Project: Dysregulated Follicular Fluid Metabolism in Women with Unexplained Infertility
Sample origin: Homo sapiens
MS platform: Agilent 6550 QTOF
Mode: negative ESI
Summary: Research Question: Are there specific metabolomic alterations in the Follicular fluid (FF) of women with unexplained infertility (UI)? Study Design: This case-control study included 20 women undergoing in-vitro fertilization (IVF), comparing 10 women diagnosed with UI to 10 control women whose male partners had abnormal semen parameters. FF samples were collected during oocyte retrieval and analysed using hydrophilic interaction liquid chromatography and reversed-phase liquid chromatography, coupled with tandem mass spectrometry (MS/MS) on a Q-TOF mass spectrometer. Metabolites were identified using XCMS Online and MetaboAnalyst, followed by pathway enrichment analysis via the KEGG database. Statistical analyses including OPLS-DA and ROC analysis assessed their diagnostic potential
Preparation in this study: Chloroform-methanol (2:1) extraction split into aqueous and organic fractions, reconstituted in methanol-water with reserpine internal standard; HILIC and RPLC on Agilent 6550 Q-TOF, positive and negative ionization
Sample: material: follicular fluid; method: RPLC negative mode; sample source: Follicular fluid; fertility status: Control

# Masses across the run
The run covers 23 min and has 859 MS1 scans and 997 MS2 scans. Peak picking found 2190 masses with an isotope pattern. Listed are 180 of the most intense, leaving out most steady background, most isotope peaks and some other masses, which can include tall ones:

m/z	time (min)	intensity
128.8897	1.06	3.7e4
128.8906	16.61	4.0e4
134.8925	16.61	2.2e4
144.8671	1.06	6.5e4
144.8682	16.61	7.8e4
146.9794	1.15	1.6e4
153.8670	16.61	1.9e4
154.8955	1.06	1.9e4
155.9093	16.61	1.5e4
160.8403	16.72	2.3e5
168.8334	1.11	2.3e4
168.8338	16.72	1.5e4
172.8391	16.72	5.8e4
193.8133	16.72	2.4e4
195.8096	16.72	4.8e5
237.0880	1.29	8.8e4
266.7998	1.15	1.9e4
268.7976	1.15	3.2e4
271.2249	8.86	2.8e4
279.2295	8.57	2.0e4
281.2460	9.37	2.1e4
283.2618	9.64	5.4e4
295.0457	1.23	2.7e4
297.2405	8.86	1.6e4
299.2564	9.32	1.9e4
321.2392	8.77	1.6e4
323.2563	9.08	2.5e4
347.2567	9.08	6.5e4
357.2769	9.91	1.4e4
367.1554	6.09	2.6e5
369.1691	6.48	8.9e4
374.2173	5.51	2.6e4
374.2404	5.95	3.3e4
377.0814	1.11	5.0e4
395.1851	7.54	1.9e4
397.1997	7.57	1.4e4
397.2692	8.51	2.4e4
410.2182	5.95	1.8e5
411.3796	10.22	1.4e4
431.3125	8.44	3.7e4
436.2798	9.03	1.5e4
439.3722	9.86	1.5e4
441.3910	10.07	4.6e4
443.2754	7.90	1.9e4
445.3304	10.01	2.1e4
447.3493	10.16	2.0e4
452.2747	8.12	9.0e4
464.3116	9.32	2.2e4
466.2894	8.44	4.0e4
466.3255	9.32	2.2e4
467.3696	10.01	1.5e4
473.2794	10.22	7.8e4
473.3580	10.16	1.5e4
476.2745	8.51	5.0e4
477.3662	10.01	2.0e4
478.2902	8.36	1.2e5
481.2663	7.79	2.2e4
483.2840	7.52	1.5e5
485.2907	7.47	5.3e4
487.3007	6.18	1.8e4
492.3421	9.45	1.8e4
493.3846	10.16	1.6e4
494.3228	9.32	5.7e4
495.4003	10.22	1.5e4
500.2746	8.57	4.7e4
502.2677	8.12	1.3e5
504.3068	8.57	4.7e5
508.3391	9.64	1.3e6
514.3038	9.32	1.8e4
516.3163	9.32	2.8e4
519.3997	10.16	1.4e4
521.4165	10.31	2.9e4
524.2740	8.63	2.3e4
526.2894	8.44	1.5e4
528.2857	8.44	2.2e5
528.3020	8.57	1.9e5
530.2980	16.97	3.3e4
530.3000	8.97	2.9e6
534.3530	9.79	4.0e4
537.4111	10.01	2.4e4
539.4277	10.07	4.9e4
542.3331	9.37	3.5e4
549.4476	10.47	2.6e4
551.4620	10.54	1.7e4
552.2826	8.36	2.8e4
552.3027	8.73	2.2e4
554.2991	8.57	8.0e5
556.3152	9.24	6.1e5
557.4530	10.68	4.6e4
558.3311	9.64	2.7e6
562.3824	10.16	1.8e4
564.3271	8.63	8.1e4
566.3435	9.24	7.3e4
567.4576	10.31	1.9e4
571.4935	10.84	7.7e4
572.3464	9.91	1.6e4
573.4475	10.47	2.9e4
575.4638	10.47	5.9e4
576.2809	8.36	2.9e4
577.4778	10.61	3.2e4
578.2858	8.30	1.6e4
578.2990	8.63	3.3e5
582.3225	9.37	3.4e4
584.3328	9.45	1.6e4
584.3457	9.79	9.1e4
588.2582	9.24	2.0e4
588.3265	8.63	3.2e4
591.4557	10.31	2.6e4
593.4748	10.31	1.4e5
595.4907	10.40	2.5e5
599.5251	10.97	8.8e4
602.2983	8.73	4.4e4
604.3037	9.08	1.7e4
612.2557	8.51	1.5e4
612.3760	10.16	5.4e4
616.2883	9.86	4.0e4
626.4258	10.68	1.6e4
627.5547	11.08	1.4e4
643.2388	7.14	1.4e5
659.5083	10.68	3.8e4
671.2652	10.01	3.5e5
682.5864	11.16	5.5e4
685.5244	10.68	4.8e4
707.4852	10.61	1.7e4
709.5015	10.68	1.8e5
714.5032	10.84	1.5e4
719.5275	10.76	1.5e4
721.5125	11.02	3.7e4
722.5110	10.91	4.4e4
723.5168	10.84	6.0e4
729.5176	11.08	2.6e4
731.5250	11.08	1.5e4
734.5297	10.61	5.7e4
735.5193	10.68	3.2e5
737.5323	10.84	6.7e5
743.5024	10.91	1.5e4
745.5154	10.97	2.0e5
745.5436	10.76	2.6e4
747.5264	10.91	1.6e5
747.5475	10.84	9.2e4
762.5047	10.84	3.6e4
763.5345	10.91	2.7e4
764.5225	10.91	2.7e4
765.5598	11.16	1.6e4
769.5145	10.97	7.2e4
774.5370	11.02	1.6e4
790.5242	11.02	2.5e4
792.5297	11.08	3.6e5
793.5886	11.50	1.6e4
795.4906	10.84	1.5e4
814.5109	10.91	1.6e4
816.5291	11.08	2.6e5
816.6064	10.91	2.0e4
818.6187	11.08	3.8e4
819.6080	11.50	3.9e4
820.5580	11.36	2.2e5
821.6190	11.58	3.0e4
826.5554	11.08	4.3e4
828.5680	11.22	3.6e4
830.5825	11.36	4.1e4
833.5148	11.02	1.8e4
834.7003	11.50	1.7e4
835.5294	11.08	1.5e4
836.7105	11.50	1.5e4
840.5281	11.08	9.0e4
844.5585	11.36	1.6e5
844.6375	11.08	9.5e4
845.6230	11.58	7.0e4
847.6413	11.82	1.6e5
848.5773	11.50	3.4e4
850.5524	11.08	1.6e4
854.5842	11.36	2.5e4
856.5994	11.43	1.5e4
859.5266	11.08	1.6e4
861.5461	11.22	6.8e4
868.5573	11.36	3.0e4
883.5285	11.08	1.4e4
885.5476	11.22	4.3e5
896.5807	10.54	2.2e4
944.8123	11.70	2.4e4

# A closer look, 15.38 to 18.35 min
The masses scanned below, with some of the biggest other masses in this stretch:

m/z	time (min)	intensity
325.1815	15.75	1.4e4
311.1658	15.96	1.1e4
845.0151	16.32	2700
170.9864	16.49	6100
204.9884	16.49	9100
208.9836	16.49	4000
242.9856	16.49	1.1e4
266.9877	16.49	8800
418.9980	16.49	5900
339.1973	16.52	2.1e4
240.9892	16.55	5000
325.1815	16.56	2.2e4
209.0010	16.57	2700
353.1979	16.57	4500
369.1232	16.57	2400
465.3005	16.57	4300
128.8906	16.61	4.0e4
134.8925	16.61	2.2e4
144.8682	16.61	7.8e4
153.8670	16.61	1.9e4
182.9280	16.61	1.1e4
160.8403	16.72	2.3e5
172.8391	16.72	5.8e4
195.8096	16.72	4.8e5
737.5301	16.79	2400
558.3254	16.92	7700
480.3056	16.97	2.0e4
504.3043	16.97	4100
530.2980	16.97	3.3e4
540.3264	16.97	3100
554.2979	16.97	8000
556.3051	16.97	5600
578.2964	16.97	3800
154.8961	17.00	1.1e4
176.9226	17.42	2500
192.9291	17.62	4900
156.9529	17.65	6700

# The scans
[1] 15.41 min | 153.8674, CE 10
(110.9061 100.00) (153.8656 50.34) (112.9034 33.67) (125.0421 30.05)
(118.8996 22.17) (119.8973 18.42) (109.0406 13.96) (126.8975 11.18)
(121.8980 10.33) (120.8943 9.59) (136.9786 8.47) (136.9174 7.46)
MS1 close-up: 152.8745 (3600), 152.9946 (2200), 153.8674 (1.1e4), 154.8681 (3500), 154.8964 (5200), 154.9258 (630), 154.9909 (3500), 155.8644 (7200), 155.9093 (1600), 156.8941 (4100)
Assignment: Likely inorganic or metal-containing ion.

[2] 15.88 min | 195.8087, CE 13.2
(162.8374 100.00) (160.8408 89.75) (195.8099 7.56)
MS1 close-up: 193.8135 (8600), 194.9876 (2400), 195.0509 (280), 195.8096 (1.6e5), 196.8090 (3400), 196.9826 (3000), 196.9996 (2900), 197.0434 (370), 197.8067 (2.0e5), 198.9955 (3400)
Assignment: Likely inorganic or metal-containing ion.

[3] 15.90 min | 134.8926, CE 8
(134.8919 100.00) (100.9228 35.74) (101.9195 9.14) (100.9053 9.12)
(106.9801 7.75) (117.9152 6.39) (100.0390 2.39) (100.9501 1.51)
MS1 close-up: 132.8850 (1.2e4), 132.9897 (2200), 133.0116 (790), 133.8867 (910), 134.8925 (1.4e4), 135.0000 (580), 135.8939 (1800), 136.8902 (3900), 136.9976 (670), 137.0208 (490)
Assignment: Likely inorganic or metal-containing ion. This scan alone may not settle the call.

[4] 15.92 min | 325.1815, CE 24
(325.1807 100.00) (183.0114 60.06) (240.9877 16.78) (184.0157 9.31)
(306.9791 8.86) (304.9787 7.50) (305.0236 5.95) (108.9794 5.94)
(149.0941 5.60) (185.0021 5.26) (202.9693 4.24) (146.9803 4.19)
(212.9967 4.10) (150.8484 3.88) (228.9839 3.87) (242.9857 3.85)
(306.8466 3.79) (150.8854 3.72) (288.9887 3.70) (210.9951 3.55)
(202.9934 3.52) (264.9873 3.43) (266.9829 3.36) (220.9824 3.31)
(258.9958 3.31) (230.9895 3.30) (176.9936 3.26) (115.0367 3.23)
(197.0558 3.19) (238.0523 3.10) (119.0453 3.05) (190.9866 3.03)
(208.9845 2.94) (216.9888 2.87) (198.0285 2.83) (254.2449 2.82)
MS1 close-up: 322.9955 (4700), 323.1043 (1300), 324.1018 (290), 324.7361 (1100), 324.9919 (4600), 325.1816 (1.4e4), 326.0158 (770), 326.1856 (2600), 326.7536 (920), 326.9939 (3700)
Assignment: Best ion formula, uncertain: C18H29O3S-.
Assigned peaks: 183.0114 C8H7O3S-; 325.1807 precursor
Ranked candidates for C18H30O3S [M-H]-: Dodecylbenzenesulfonic acid, CCCCCCCCCCCCc1ccc(S(=O)(=O)O)cc1, p=0.24; 4-dodecan-3-ylbenzenesulfonic acid, CCCCCCCCCC(CC)c1ccc(S(=O)(=O)O)cc1, p=0.05; 2-dodecylbenzenesulfonic acid, CCCCCCCCCCCCc1ccccc1S(=O)(=O)O, p=0.05; something else, p=0.66

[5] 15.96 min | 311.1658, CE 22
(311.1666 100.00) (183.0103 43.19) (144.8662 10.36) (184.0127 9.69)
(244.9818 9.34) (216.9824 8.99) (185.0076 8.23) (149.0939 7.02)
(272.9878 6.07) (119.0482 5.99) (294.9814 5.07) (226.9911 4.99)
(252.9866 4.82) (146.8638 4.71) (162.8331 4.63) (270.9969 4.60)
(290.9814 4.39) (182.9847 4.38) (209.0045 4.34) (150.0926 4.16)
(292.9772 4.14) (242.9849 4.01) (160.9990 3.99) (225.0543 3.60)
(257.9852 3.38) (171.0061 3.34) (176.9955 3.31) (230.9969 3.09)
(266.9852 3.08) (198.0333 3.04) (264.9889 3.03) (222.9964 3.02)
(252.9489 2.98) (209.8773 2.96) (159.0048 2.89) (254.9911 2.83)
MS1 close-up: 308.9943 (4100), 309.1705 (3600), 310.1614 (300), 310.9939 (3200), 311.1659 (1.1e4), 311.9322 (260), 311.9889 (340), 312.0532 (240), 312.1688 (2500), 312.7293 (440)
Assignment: Candidate ion formulas, none certain: C17H27O3S-, score 0.14.

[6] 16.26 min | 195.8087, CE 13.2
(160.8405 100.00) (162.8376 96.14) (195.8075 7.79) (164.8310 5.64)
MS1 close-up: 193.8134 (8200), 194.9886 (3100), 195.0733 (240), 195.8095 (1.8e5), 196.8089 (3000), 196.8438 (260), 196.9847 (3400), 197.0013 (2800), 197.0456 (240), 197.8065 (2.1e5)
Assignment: Likely inorganic or metal-containing ion.

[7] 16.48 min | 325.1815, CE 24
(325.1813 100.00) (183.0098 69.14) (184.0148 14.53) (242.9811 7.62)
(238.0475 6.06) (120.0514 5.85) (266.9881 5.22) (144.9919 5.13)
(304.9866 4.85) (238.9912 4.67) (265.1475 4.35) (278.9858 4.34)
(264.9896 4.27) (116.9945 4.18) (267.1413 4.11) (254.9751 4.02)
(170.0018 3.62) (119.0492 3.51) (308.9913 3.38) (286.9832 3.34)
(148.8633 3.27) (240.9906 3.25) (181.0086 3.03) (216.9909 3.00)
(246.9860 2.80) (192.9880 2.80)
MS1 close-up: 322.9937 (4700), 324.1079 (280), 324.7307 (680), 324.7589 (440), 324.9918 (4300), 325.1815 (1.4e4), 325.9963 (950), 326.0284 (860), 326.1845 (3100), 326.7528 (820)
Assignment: Ion C18H29O3S-, likely [M-H]- of C18H30O3S; structure open. Likely class: Benzene and substituted derivatives.
Assigned peaks: 119.0492 C8H7O-; 183.0098 C8H7O3S-; 267.1413 C15H23O2S- (loss of C3H6O); 325.1813 precursor
Ranked candidates for C18H30O3S [M-H]-: Dodecylbenzenesulfonic acid, CCCCCCCCCCCCc1ccc(S(=O)(=O)O)cc1, p=0.24; 4-dodecan-3-ylbenzenesulfonic acid, CCCCCCCCCC(CC)c1ccc(S(=O)(=O)O)cc1, p=0.08; 2-dodecylbenzenesulfonic acid, CCCCCCCCCCCCc1ccccc1S(=O)(=O)O, p=0.06; something else, p=0.62

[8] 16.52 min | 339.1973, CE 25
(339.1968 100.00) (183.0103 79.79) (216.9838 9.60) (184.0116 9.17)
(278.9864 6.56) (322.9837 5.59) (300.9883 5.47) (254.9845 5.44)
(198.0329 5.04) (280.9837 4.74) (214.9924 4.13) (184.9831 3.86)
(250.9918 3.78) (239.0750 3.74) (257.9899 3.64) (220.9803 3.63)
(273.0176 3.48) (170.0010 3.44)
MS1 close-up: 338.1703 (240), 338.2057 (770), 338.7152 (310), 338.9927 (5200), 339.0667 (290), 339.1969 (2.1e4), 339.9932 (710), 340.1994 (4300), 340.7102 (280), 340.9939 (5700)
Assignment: Ion C19H31O3S-, likely [M-H]- of C19H32O3S; structure open.
Assigned peaks: 183.0103 C8H7O3S-; 339.1968 precursor

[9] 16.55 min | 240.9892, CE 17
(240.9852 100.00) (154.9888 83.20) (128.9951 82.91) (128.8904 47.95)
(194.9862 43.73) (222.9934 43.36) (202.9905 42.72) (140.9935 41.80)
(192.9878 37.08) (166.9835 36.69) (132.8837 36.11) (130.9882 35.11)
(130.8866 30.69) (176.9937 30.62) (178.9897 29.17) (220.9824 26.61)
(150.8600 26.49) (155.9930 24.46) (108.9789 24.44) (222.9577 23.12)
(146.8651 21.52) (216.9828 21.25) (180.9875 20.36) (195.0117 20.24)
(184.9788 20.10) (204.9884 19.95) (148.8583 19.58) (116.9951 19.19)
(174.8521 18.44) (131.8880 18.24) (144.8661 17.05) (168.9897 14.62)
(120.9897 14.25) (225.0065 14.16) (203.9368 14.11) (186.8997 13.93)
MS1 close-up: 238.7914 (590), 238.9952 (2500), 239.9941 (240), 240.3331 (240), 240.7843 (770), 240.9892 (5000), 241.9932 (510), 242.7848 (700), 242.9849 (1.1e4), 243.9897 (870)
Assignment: Neutral losses: HF to 220.9824, C3H2O3 to 154.9888.

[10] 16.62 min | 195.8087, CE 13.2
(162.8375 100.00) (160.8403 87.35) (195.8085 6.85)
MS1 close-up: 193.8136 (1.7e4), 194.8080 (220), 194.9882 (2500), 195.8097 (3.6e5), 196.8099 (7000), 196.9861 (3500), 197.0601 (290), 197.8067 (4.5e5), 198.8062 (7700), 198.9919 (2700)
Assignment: Likely inorganic or metal-containing ion.

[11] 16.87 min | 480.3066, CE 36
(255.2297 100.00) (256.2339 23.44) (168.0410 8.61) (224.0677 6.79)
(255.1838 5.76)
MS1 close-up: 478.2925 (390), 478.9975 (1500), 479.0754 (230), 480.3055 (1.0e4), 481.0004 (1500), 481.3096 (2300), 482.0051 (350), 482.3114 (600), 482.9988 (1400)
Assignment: Ion C23H47NO7P-, likely [M-H]- of C23H48NO7P; structure open.
Assigned peaks: 168.0410 C4H11NO4P-; 224.0677 C7H15NO5P-; 255.2297 C16H31O2-
Ranked candidates for C23H48NO7P [M-H]-: CCCCCCCCCCCCCCCC(=O)OCC(O)COP(=O)(O)OCCN(C)C, p=0.26; CCCCCCCCCCCCCCCC(=O)OC(COCC)COP(=O)(O)OCCN, p=0.05; something else, p=0.69

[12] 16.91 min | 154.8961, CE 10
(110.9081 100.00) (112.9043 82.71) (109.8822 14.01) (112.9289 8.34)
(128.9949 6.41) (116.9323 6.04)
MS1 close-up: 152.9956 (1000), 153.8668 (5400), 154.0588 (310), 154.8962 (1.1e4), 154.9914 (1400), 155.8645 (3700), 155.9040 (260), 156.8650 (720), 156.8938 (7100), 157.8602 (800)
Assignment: Likely inorganic or metal-containing ion.

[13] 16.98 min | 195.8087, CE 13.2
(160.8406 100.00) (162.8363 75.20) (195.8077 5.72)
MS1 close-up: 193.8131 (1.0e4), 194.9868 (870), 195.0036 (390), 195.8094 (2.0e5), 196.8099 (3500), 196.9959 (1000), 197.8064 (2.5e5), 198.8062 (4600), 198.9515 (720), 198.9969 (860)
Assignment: Likely inorganic or metal-containing ion.

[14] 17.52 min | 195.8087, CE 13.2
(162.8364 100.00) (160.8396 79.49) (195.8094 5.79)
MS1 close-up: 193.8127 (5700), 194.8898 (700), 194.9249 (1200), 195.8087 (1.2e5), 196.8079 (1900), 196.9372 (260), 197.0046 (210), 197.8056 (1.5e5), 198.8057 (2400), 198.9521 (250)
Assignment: Likely inorganic or metal-containing ion.

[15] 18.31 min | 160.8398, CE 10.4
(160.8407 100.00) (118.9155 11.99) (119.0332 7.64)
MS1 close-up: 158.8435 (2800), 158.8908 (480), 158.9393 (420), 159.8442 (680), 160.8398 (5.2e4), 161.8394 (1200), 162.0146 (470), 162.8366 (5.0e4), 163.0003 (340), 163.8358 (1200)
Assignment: Likely inorganic or metal-containing ion.

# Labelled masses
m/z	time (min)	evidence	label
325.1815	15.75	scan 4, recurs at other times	tentatively C18H29O3S- (perhaps background, or a peak's tail)
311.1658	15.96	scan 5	unlabelled
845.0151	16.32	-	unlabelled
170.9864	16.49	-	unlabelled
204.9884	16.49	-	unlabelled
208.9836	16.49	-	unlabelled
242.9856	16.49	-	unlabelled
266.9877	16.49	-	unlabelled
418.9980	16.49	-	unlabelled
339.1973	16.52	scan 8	probably C19H32O3S [M-H]-
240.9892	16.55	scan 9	unlabelled
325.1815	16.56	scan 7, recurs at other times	probably C18H30O3S [M-H]- (perhaps background, or a peak's tail)
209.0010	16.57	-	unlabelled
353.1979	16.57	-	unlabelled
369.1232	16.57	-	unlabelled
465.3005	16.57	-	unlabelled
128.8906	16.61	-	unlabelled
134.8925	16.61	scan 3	probably an inorganic or metal-containing ion
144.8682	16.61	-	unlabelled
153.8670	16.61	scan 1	probably an inorganic or metal-containing ion
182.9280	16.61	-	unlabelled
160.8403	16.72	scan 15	probably an inorganic or metal-containing ion
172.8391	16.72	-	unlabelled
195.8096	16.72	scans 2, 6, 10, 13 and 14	probably an inorganic or metal-containing ion
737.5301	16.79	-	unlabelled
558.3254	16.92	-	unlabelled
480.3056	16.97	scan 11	probably C23H48NO7P [M-H]-
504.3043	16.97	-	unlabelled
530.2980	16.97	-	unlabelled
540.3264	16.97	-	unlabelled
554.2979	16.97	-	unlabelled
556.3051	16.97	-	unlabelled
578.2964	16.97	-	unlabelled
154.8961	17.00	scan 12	probably an inorganic or metal-containing ion
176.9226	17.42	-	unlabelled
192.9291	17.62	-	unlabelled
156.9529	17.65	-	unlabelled